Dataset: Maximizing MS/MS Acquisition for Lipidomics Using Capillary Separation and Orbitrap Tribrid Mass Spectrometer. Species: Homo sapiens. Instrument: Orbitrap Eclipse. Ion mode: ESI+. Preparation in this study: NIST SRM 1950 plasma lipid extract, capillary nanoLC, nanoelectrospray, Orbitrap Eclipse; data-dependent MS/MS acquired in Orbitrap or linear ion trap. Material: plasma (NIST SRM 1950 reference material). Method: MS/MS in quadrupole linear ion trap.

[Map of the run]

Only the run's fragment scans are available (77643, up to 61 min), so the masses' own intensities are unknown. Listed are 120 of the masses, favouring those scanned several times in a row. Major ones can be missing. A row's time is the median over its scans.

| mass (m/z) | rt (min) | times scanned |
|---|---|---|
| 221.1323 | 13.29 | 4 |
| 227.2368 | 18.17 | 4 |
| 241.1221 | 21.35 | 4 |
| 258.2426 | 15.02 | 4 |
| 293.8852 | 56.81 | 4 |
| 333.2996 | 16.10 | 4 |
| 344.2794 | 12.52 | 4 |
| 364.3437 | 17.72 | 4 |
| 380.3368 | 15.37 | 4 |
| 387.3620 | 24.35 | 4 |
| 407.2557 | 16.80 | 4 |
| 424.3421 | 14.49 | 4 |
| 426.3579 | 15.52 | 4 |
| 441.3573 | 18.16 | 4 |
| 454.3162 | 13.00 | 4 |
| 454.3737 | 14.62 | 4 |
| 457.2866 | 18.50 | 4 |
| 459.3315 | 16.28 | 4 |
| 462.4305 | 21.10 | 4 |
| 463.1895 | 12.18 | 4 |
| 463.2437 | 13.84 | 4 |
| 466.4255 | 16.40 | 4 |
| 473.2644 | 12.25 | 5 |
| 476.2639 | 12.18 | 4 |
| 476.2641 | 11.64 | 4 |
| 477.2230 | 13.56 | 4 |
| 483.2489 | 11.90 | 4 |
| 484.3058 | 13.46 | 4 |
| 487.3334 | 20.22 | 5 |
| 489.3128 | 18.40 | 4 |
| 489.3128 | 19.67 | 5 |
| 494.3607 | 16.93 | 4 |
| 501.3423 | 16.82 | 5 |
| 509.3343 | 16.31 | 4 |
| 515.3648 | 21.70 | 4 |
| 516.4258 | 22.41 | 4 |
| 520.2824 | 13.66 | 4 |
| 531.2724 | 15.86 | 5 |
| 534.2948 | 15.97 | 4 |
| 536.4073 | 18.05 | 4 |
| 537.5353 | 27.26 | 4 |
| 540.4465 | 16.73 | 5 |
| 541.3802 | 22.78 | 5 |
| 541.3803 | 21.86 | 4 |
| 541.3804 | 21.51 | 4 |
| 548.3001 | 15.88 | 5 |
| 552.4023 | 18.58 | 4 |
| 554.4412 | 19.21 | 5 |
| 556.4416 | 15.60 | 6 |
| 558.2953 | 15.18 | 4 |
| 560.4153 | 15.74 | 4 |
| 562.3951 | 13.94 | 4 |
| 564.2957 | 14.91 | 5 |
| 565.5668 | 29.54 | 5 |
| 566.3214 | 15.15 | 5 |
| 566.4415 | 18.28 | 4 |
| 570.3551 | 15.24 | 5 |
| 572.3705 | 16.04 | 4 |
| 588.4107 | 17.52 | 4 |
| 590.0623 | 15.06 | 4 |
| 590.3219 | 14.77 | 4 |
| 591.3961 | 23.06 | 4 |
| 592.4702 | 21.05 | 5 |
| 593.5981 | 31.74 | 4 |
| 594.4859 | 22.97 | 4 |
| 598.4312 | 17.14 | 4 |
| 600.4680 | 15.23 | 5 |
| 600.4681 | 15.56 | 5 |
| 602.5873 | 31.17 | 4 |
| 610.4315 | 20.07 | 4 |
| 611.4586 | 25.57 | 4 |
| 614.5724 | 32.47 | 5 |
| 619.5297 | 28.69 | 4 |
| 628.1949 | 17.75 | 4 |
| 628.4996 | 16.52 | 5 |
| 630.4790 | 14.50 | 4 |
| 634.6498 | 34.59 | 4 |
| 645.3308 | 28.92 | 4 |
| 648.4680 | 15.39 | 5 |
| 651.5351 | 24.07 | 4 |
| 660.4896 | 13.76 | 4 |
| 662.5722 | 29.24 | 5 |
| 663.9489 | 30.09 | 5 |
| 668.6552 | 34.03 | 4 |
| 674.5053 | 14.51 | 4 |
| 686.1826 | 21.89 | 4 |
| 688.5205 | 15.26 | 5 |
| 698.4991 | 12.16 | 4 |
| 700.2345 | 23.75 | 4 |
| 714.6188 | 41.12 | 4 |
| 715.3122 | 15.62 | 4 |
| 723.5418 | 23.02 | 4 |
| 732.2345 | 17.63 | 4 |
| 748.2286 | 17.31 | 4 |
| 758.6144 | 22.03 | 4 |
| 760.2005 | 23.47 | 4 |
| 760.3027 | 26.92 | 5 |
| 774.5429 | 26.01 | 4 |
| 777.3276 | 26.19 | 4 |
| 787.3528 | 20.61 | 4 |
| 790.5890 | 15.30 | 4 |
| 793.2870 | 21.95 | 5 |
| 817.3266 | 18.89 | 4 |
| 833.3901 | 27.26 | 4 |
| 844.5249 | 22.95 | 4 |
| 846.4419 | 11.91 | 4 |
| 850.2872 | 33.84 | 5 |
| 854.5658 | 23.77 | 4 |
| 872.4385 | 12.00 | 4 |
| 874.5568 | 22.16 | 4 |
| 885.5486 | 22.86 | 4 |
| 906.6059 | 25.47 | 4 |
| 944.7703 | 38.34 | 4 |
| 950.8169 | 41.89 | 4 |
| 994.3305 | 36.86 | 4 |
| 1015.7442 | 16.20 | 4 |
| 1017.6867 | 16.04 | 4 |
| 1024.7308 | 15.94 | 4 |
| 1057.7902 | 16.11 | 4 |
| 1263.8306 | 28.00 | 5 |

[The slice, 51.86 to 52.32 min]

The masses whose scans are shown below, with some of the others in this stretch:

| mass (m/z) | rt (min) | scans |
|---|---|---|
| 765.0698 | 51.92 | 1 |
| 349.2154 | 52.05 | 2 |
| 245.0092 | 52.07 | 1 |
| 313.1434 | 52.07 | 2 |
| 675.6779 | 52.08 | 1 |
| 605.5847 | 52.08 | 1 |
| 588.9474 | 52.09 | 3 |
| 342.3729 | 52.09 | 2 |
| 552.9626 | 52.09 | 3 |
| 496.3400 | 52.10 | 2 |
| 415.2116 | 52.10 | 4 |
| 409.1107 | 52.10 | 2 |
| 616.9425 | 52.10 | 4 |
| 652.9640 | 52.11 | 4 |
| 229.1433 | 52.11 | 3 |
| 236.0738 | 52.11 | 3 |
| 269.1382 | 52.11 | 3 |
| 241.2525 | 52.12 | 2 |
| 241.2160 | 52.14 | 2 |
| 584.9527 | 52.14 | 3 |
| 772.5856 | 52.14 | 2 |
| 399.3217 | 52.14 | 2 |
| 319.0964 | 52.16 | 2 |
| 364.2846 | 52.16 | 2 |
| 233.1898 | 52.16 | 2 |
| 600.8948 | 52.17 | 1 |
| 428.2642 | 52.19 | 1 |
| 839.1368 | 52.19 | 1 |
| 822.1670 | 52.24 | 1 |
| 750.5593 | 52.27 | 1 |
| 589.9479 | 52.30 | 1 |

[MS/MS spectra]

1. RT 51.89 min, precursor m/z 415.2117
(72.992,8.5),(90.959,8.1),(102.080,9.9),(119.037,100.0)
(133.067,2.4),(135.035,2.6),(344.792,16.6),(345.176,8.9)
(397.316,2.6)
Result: Best ion formula, uncertain: C24H31O6+. A better scan would help confirm this. Some main peaks are unassigned, so the spectrum may be mixed.

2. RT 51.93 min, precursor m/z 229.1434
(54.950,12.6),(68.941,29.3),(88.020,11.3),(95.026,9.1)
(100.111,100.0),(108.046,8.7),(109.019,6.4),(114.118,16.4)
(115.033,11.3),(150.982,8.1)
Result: Best ion formula, uncertain: C12H21O4+. Another ion of the same compound would help confirm this. Some main peaks are unassigned, so the spectrum may be mixed.

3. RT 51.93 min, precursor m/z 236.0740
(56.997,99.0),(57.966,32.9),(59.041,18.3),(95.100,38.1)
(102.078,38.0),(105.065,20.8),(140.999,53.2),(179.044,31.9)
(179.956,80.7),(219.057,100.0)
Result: No confident formula. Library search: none.

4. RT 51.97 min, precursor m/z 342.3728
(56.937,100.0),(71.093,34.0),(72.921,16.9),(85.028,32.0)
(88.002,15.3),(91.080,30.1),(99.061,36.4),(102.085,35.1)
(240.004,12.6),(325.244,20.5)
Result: No confident formula. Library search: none.

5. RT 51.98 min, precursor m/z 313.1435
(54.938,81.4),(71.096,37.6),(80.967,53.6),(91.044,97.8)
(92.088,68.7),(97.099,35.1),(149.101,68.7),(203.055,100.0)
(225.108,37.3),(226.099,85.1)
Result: Best ion formula, uncertain: C19H21O4+. Some main peaks are unassigned, so the spectrum may be mixed.

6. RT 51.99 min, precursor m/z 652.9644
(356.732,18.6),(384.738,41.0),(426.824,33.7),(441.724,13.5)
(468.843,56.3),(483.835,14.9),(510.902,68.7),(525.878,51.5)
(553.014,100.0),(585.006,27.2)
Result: Likely inorganic or metal-containing ion. Estimated probability 0.65.

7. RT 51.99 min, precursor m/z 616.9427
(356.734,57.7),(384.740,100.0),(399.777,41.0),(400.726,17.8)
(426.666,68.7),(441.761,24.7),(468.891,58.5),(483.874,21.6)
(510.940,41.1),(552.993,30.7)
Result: Likely inorganic or metal-containing ion. Estimated probability 0.65.

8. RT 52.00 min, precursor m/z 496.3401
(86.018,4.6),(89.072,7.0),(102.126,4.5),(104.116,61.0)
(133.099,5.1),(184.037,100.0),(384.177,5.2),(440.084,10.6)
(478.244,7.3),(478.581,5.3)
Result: Best ion formula, uncertain: C24H51NO7P+. Estimated probability 0.66.
Peaks: 184.037 C4H11NO5P+

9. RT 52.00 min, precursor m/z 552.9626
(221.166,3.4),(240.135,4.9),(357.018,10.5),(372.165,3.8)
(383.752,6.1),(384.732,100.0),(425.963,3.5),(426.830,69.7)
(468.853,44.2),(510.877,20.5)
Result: Likely inorganic or metal-containing ion. A better scan would help confirm this. Estimated probability 0.78.

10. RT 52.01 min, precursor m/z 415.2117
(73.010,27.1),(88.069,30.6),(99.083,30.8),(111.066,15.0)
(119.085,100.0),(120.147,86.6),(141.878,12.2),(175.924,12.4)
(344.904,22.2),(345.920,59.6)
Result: Best ion formula, uncertain: C24H31O6+. Some main peaks are unassigned, so the spectrum may be mixed.

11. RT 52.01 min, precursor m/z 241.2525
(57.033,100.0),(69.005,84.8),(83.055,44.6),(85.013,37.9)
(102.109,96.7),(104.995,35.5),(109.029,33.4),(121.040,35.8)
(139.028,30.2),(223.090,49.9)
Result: Best ion formula, uncertain: C16H33O+. Some main peaks are unassigned, so the spectrum may be mixed.

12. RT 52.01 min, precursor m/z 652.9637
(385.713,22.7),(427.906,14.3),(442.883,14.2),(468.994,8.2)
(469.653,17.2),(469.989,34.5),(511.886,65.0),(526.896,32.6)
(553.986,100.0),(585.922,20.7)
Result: Likely inorganic or metal-containing ion. Estimated probability 0.65.

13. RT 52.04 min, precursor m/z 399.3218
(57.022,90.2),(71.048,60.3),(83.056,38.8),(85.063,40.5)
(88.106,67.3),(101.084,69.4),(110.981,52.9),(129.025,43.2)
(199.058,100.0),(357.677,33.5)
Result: No confident formula. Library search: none.

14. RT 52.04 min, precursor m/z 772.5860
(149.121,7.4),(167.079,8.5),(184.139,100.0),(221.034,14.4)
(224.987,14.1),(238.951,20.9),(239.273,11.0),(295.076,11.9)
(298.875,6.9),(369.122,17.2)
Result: Best ion formula, uncertain: C43H83NO8P+.

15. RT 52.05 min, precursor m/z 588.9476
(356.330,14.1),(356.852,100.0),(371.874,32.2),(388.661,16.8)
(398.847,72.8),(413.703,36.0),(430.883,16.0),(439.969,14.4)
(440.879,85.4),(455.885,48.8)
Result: Likely inorganic or metal-containing ion. Estimated probability 0.65.

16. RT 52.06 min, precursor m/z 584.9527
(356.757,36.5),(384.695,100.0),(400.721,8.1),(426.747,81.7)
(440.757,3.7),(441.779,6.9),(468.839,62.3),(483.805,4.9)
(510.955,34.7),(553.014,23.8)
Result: Likely inorganic or metal-containing ion. Estimated probability 0.65.

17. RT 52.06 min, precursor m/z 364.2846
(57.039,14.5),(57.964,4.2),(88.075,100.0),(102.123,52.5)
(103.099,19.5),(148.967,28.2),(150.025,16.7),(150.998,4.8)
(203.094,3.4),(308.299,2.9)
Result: The ion is C22H38NO3+. Estimated probability 0.91.
Peaks: 88.075 C4H10NO+

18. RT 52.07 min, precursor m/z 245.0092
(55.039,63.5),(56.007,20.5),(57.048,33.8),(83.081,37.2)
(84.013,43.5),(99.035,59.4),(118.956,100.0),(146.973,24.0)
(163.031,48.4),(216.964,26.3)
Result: No confident formula. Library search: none.

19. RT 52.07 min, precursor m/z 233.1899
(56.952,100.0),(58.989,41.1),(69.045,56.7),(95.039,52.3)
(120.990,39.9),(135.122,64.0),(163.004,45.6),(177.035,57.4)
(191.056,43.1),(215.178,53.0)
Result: Best ion formula, uncertain: C16H25O+. Some main peaks are unassigned, so the spectrum may be mixed.

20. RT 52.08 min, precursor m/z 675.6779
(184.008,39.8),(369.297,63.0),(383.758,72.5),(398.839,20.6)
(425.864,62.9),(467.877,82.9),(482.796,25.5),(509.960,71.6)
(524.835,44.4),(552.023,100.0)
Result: Likely inorganic or metal-containing ion. Estimated probability 0.65.

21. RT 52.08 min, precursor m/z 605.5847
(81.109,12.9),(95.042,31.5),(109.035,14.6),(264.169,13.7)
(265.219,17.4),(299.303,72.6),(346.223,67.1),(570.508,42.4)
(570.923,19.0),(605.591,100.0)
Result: No confident formula. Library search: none.

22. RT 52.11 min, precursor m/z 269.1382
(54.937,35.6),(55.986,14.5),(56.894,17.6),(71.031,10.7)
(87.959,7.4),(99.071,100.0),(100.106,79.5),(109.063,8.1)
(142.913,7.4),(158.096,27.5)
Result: No confident formula. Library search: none.

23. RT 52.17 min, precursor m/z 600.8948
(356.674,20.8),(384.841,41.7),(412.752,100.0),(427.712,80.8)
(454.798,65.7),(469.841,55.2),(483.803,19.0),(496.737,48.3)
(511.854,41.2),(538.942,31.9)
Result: Likely inorganic or metal-containing ion. Estimated probability 0.65.

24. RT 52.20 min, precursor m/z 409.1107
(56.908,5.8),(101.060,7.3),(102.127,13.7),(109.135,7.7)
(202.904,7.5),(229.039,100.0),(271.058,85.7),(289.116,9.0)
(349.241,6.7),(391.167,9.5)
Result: No confident formula. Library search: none.

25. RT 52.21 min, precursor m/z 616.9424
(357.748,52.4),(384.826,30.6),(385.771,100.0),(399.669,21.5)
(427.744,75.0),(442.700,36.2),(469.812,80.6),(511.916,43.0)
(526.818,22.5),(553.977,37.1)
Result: Likely inorganic or metal-containing ion. Estimated probability 0.65.

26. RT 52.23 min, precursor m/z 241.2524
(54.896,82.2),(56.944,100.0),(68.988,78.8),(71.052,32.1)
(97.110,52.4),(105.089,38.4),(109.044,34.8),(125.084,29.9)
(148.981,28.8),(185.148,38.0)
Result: Best ion formula, uncertain: C16H33O+. Some main peaks are unassigned, so the spectrum may be mixed.

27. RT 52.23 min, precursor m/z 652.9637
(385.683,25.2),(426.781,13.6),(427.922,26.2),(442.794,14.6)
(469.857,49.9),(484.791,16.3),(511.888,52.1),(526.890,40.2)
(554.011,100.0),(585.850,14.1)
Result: Likely inorganic or metal-containing ion. Estimated probability 0.65.

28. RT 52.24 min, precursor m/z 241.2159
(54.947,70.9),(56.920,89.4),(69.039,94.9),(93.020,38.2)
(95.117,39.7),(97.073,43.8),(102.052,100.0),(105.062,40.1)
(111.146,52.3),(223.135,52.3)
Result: No confident formula. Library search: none.

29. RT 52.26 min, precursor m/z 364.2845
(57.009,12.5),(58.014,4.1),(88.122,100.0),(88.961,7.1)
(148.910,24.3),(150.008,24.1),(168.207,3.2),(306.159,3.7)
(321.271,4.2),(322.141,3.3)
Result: Best ion formula, uncertain: C22H38NO3+. A better scan would help confirm this. Some main peaks are unassigned, so the spectrum may be mixed.

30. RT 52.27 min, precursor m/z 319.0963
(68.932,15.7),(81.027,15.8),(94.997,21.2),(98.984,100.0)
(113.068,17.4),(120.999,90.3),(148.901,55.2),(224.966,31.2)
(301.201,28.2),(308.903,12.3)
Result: No confident formula. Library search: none.

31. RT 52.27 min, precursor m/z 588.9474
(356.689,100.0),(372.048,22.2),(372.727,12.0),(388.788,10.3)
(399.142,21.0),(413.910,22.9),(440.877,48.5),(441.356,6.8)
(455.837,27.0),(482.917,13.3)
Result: Likely inorganic or metal-containing ion. Estimated probability 0.65.

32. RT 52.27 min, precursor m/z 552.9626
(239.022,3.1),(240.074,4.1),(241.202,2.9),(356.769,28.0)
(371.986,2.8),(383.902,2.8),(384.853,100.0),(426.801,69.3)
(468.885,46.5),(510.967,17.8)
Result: Likely inorganic or metal-containing ion. Estimated probability 0.65.

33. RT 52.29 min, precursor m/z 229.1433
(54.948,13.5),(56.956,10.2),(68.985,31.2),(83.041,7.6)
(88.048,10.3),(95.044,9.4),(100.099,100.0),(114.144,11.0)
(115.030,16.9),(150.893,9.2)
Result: Best ion formula, uncertain: C12H21O4+. Another ion of the same compound would help confirm this. Some main peaks are unassigned, so the spectrum may be mixed.

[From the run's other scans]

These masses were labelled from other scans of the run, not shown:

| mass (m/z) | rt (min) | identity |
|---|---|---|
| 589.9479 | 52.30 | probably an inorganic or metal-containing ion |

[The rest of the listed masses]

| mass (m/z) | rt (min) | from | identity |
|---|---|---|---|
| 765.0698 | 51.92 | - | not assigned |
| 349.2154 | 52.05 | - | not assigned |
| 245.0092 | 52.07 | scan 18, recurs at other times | not assigned (perhaps background, or a peak's tail) |
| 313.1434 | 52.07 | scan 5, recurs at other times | tentatively C19H21O4+ (the spectrum may be mixed) (perhaps background, or a peak's tail) |
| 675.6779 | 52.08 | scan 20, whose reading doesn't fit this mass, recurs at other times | not assigned (perhaps background, or a peak's tail) |
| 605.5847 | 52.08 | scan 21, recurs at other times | not assigned (perhaps background, or a peak's tail) |
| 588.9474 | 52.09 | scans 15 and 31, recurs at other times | probably an inorganic or metal-containing ion (perhaps background, or a peak's tail) |
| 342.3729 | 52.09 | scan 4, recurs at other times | not assigned (perhaps background, or a peak's tail) |
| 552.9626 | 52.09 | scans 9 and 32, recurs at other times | probably an inorganic or metal-containing ion (perhaps background, or a peak's tail) |
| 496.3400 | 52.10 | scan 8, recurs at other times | tentatively C24H51NO7P+ (perhaps background, or a peak's tail) |
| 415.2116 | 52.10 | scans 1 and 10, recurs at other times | tentatively C24H31O6+ (the spectrum may be mixed) (perhaps background, or a peak's tail) |
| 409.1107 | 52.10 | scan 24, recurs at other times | not assigned (perhaps background, or a peak's tail) |
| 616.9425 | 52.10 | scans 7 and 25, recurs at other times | probably an inorganic or metal-containing ion (perhaps background, or a peak's tail) |
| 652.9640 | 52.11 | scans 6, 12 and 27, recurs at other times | probably an inorganic or metal-containing ion (perhaps background, or a peak's tail) |
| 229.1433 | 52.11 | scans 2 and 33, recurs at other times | tentatively C12H21O4+ (the spectrum may be mixed) (perhaps background, or a peak's tail) |
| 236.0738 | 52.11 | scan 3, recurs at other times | not assigned (perhaps background, or a peak's tail) |
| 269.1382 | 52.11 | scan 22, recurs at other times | not assigned (perhaps background, or a peak's tail) |
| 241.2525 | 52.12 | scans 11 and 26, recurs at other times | tentatively C16H33O+ (the spectrum may be mixed) (perhaps background, or a peak's tail) |
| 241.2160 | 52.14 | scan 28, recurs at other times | not assigned (perhaps background, or a peak's tail) |
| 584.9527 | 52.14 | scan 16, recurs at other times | probably an inorganic or metal-containing ion (perhaps background, or a peak's tail) |
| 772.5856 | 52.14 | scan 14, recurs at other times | tentatively C43H83NO8P+ (perhaps background, or a peak's tail) |
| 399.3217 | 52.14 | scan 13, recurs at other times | not assigned (perhaps background, or a peak's tail) |
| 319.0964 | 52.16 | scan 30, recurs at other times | not assigned (perhaps background, or a peak's tail) |
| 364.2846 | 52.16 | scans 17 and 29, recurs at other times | C22H38NO3+ (perhaps background, or a peak's tail) |
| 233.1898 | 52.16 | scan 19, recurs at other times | tentatively C16H25O+ (the spectrum may be mixed) (perhaps background, or a peak's tail) |
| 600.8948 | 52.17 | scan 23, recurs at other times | probably an inorganic or metal-containing ion (perhaps background, or a peak's tail) |
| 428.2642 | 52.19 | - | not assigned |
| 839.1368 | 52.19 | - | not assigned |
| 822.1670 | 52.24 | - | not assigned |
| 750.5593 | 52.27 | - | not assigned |